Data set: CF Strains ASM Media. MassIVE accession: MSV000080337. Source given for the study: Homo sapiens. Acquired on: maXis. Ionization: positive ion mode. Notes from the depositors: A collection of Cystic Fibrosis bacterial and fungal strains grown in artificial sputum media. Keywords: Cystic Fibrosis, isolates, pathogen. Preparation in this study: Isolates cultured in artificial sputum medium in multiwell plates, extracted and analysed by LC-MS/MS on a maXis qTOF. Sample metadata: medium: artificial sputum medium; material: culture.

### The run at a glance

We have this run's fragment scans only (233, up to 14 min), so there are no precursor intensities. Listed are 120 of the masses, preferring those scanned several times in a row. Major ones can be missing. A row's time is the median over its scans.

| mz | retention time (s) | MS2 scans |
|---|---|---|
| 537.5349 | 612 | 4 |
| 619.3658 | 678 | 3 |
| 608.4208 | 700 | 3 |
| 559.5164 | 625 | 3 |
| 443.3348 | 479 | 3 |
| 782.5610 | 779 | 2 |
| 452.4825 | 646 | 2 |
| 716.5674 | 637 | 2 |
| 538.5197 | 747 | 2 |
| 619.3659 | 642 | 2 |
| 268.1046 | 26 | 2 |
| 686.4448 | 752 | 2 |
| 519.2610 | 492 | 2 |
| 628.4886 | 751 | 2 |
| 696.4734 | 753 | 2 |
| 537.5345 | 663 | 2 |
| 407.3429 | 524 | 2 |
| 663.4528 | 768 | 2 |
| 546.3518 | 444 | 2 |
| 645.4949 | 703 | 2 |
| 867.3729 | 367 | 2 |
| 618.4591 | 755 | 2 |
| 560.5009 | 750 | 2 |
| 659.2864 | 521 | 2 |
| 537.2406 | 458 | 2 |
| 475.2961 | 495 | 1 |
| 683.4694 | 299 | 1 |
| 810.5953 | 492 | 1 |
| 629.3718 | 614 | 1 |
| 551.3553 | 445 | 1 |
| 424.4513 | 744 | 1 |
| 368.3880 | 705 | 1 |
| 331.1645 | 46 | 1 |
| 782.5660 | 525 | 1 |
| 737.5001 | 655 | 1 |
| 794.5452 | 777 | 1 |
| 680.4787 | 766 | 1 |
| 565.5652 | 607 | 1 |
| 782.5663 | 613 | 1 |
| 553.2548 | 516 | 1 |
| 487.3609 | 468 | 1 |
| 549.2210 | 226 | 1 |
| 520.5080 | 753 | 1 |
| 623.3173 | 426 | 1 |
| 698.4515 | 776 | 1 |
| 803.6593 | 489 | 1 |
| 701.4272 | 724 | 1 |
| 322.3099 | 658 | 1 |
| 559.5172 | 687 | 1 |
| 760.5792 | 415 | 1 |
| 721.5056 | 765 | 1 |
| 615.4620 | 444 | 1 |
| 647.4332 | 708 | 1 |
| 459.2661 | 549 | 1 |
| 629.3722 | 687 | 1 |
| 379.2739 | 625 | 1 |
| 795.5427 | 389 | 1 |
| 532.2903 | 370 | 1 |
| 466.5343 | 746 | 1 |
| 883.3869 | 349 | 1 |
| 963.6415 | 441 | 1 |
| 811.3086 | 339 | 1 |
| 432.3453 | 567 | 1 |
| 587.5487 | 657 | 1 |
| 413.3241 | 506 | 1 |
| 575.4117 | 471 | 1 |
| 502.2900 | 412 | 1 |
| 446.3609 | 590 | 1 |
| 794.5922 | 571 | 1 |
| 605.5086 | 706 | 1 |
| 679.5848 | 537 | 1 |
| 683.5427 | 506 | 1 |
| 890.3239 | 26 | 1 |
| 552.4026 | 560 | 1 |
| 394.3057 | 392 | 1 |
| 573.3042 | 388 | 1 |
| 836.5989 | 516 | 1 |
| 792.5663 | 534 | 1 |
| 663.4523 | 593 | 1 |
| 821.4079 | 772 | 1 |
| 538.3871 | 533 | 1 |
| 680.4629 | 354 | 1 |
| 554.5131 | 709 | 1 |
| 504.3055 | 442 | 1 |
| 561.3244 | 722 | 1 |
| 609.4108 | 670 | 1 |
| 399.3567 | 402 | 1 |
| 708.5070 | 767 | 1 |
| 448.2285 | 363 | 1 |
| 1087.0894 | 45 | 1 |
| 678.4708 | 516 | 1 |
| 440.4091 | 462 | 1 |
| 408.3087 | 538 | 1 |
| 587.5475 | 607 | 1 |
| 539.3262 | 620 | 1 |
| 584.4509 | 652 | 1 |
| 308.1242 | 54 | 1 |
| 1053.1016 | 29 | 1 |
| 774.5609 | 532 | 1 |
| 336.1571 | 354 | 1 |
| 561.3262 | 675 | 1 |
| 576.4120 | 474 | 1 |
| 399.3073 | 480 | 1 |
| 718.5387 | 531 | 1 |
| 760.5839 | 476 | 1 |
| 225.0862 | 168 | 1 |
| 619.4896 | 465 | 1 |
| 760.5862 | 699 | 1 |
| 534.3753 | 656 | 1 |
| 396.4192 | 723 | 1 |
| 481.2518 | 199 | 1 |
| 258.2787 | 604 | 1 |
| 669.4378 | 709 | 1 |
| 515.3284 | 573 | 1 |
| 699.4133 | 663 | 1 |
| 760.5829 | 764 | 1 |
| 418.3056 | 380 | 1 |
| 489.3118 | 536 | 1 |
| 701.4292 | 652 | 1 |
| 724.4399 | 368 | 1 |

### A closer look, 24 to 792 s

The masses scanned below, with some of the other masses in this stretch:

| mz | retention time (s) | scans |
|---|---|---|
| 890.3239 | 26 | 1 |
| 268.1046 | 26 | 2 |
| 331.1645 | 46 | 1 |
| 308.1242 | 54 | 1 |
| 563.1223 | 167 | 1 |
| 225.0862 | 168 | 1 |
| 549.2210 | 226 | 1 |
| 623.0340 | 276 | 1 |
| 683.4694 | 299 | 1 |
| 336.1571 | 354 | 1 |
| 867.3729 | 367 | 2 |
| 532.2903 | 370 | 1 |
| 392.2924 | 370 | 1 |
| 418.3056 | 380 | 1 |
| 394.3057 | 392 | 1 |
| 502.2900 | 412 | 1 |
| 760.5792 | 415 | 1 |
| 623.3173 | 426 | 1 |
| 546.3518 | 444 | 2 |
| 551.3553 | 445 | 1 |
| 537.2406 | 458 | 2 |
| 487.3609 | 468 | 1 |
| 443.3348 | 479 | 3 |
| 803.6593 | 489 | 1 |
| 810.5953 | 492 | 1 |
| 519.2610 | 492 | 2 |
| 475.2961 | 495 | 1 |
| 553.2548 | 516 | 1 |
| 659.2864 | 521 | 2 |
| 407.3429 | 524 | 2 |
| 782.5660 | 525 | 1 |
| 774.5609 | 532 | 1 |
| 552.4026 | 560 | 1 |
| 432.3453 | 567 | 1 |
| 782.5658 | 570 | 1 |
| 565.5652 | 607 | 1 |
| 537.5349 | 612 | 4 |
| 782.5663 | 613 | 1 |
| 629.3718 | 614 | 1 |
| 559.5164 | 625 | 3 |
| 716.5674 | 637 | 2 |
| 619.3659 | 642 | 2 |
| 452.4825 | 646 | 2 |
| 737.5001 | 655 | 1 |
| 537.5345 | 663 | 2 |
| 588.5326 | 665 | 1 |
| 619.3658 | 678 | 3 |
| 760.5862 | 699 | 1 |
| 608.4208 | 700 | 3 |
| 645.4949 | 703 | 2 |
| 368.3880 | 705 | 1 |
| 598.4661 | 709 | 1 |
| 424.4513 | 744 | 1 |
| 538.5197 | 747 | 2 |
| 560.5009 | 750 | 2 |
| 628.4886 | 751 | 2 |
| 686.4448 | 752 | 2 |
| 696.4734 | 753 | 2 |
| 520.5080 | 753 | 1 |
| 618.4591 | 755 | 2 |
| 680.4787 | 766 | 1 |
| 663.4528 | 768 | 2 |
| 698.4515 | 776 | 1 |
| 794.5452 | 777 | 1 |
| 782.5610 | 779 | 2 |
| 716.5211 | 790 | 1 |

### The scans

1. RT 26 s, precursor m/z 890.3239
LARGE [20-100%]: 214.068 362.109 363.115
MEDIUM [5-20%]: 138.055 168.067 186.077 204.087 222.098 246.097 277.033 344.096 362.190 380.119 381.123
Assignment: Tentative composition C34H56N3O24+.
Assigned peaks:
- m/z 138.055 C7H8NO2+
- m/z 168.067 C8H10NO3+
- m/z 186.077 C8H12NO4+
- m/z 204.087 C8H14NO5+
- m/z 222.098 C8H16NO6+
- m/z 246.097 C10H16NO6+
- m/z 362.109 C14H20NO10+

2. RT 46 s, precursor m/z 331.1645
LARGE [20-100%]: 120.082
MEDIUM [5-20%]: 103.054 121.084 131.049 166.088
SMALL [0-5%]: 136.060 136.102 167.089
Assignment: Composition C18H23N2O4+; not identified further. Class: Carboxylic acids and derivatives.
Assigned peaks:
- m/z 103.054 C8H7+
- m/z 120.082 C8H10N+
- m/z 131.049 C9H7O+
- m/z 136.060 C4H10NO4+
- m/z 166.088 C9H12NO2+

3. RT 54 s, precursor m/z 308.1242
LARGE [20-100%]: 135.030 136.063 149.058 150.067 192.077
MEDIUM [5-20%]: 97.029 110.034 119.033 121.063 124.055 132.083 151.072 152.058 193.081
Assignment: Ion C14H18N3O5+, likely [M+H]+ of C14H17N3O5; structure open. A better scan would help confirm this.
Assigned peaks:
- m/z 97.029 C5H5O2+
- m/z 110.034 C4H4N3O+
- m/z 119.033 C4H7O4+
- m/z 135.030 C4H7O5+
- m/z 150.067 C7H8N3O+
- m/z 192.077 C9H10N3O2+
Chance of each structure for C14H17N3O5 [M+H]+:
- CC(=O)Cc1cnc2ccn(C3CC(O)C(CO)O3)c(=O)n12, p=0.39
- not listed, p=0.61

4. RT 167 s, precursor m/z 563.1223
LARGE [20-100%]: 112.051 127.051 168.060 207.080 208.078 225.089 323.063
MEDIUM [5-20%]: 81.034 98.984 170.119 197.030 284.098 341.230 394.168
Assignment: Fragments with one fitting formula: 170.119 C9H16NO2+. Formula: undetermined. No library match.

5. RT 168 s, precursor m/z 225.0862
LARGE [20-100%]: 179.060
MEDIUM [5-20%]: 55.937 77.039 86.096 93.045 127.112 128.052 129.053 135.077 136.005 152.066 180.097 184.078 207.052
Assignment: Fragments with one fitting formula: 77.039 C6H5+. Formula: undetermined. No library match.

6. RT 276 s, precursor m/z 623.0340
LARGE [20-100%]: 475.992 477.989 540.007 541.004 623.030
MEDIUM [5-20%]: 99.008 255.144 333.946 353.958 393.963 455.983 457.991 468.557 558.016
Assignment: Fragments with one fitting formula: 99.008 C4H3O3+. Formula: undetermined. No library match.

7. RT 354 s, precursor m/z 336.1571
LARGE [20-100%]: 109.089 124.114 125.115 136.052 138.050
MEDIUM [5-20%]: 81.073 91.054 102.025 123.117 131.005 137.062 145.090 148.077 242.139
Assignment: Fragments with one fitting formula: 123.117 C9H15+. Formula: undetermined. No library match.

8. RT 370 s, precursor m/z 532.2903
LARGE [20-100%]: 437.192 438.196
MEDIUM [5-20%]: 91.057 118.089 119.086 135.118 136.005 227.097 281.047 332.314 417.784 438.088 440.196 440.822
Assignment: Fragments with one fitting formula: 119.086 C9H11+. Formula: undetermined. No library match.

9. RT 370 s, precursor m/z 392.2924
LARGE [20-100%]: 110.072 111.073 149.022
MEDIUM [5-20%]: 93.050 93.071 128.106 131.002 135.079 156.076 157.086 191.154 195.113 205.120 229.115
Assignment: Fragments with one fitting formula: 93.071 C7H9+. Formula: undetermined. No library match.

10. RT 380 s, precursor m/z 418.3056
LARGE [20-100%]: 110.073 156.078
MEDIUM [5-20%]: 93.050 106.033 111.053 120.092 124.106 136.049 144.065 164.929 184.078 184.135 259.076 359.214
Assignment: Ion C24H40N3O3+, likely [M+H]+ of C24H39N3O3; structure open. Class: Carboxylic acids and derivatives.
Assigned peaks:
- m/z 144.065 C6H10NO3+
- m/z 184.135 C10H18NO2+

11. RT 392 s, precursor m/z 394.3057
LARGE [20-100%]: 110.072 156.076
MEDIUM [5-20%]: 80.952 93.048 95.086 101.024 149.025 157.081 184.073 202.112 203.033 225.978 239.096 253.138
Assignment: Ion C22H40N3O3+, likely [M+H]+ of C22H39N3O3; structure open.
Assigned peaks:
- m/z 95.086 C7H11+
- m/z 101.024 C4H5O3+
- m/z 110.072 C5H8N3+
- m/z 156.076 C6H10N3O2+
Chance of each structure for C22H39N3O3 [M+H]+:
- C16:0 N-Acyl Histidine, CCCCCCCCCCCCCCCC(=O)NC(Cc1cnc[nH]1)C(=O)O, p=0.19
- not listed, p=0.81

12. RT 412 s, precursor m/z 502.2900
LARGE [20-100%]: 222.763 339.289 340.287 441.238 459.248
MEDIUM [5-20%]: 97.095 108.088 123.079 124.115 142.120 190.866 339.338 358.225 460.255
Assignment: Tentatively the lipid LPE 18:1 (C23H46NO7P, [M+Na]+).
Assigned peaks:
- m/z 123.079 C6H12NaO+
- m/z 441.238 C21H39NaO6P+
- m/z 459.248 C21H41NaO7P+

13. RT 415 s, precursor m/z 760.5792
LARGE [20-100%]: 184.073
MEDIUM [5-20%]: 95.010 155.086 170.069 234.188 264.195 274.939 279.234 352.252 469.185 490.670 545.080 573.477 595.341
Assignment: Tentatively the lipid PC 34:1 (C42H82NO8P, [M+H]+). A better scan would help confirm this.
Assigned peaks:
- m/z 155.086 C12H11+
- m/z 184.073 C5H15NO4P+
- m/z 264.195 C16H26NO2+
- m/z 279.234 C18H31O2+

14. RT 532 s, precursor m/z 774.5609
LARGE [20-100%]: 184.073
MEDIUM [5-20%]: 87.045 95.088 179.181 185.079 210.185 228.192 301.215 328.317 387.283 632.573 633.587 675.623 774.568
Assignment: Tentative composition C42H81NO9P+.
Assigned peaks:
- m/z 87.045 C4H7O2+
- m/z 179.181 C13H23+
- m/z 184.073 C5H15NO4P+
- m/z 210.185 C13H24NO+
- m/z 301.215 C20H29O2+
- m/z 633.587 C41H77O4+
- m/z 774.568 C42H81NO9P+ precursor

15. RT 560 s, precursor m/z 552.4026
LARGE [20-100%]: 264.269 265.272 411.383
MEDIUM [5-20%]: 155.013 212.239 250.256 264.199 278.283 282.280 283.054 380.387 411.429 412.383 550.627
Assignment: [M+H]+ of LPE 23:0, C28H58NO7P (rule-based lipid annotation).
Assigned peaks:
- m/z 212.239 C14H30N+
- m/z 264.269 C18H34N+
- m/z 278.283 C19H36N+
- m/z 282.280 C18H36NO+
- m/z 380.387 C25H50NO+
- m/z 411.383 C26H51O3+

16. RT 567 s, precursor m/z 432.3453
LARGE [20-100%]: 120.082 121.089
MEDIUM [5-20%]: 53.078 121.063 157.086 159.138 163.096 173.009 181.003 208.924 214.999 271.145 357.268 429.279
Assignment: Composition C27H46NO3+; not identified further. A better scan would help confirm this.

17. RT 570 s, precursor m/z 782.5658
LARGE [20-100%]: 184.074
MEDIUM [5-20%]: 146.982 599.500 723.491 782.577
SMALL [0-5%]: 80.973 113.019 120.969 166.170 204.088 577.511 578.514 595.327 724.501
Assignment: Composition C42H82NNaO8P+; not identified further. Class: Glycerophospholipids.
Assigned peaks:
- m/z 146.982 C2H5NaO4P+
- m/z 723.491 C39H73NaO8P+

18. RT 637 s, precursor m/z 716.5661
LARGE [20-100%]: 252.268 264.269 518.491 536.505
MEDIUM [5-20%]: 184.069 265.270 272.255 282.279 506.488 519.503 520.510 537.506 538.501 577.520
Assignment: Ion C40H78NO9+, likely [M+H]+ of C40H77NO9; structure open. Class: Sphingolipids.
Assigned peaks:
- m/z 252.268 C17H34N+
- m/z 264.269 C18H34N+
- m/z 282.279 C18H36NO+
- m/z 518.491 C34H64NO2+
- m/z 520.510 C34H66NO2+
- m/z 536.505 C34H66NO3+
- m/z 538.501 C37H64NO+
- m/z 577.520 C37H69O4+

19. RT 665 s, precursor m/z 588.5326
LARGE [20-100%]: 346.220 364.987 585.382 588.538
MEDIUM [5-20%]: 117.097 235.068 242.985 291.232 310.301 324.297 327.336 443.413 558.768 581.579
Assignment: Composition C36H71NNaO3+; not identified further. Another ion of the same compound would help confirm this. Some main peaks are unassigned, so the spectrum may be mixed.

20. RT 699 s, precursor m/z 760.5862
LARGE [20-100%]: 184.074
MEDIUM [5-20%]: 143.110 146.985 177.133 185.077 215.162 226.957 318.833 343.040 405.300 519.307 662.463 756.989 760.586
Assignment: [M+H]+ of PC 34:1, C42H82NO8P.
Assigned peaks:
- m/z 146.985 C4H4O4P+
- m/z 215.162 C12H23O3+
- m/z 405.300 C25H41O4+
- m/z 519.307 C26H48O8P+
- m/z 760.586 C42H83NO8P+ precursor

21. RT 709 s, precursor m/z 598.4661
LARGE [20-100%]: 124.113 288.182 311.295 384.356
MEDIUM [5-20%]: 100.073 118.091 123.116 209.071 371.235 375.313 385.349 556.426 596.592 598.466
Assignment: Fragments with one fitting formula: 124.113 C8H14N+. Formula: undetermined. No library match.

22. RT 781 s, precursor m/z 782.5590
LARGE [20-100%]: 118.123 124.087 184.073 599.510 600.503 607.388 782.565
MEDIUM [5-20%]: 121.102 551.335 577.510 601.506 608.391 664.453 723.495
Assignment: Fragments with one fitting formula: 121.102 C9H13+, 118.123 C6H16NO+. Formula: undetermined. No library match.

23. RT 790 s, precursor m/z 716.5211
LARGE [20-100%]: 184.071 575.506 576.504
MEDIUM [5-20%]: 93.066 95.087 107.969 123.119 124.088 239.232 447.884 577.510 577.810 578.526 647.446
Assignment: Composition C39H75NO8P+; not identified further.

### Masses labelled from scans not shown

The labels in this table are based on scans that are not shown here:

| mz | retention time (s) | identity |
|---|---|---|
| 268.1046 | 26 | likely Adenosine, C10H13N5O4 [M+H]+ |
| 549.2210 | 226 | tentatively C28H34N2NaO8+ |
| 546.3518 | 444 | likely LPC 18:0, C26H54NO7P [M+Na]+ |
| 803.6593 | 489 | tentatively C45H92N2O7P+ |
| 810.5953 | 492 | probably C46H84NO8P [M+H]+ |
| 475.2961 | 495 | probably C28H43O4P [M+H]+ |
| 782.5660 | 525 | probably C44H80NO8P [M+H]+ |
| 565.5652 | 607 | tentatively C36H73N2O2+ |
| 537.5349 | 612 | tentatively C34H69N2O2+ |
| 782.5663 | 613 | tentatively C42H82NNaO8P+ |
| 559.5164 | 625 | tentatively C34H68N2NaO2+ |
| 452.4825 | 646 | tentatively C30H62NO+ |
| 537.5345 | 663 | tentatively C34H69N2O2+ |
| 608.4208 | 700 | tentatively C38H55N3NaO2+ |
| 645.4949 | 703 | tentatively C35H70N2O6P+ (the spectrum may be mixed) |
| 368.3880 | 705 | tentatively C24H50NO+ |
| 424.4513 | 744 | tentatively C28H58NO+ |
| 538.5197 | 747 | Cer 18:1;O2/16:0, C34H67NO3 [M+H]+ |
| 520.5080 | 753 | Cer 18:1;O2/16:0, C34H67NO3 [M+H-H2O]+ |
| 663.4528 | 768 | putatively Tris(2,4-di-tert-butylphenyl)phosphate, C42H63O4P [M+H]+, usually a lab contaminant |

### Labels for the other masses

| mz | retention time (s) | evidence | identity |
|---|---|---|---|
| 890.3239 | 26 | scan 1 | tentatively C34H56N3O24+ |
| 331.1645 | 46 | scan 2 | C18H23N2O4+ |
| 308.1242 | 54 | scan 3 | probably C14H17N3O5 [M+H]+ |
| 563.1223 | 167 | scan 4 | unlabelled |
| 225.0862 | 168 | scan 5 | unlabelled |
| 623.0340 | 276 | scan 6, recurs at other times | unlabelled (perhaps background, or a peak's tail) |
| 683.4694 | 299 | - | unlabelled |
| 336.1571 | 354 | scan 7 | unlabelled |
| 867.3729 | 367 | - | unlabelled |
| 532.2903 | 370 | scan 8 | unlabelled |
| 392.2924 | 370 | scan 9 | unlabelled |
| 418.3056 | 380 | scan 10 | probably C24H39N3O3 [M+H]+ |
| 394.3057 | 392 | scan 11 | probably C22H39N3O3 [M+H]+ |
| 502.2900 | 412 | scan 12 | tentatively LPE 18:1, C23H46NO7P [M+Na]+ |
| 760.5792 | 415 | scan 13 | tentatively PC 34:1, C42H82NO8P [M+H]+ |
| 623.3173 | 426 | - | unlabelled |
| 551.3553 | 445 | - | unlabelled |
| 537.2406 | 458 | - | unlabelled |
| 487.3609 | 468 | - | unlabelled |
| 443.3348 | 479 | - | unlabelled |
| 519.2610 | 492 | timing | probably [M+2Na-H]+ of the molecule that gives 475.2961 (C28H43O4P) |
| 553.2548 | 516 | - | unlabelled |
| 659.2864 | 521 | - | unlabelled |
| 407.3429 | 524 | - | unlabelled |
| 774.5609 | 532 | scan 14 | tentatively C42H81NO9P+ |
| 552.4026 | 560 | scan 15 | LPE 23:0, C28H58NO7P [M+H]+ |
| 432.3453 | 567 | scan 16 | probably C27H46NO3+ |
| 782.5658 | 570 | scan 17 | C42H82NNaO8P+ |
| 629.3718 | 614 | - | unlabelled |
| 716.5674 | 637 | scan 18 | probably C40H77NO9 [M+H]+ |
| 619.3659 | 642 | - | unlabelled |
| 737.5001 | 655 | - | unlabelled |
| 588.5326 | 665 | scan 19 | probably C36H71NNaO3+ (the spectrum may be mixed) |
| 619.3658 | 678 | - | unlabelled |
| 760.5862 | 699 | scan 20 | PC 34:1, C42H82NO8P [M+H]+ |
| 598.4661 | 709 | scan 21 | unlabelled |
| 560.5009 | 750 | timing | probably [M+Na]+ of the molecule that gives 538.5197 (Cer 18:1;O2/16:0) |
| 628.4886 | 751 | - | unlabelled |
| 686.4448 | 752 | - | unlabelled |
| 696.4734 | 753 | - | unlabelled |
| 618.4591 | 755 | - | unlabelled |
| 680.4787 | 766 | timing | probably [M+NH4]+ of the molecule that gives 663.4528 (putatively Tris(2,4-di-tert-butylphenyl)phosphate), usually a lab contaminant |
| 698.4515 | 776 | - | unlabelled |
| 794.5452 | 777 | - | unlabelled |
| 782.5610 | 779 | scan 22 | unlabelled |
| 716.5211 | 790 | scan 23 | probably C39H75NO8P+ |

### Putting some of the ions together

- At 495 s, 2 masses probably come from one molecule, C28H43O4P: 475.2961 [M+H]+ and 519.2610 [M+2Na-H]+.
- At 747 s, 2 masses probably come from one molecule, Cer 18:1;O2/16:0 (C34H67NO3): 538.5197 [M+H]+ and 560.5009 [M+Na]+.
- At 768 s, 2 masses probably come from one molecule, putatively Tris(2,4-di-tert-butylphenyl)phosphate (C42H63O4P), usually a lab contaminant: 663.4528 [M+H]+ and 680.4787 [M+NH4]+.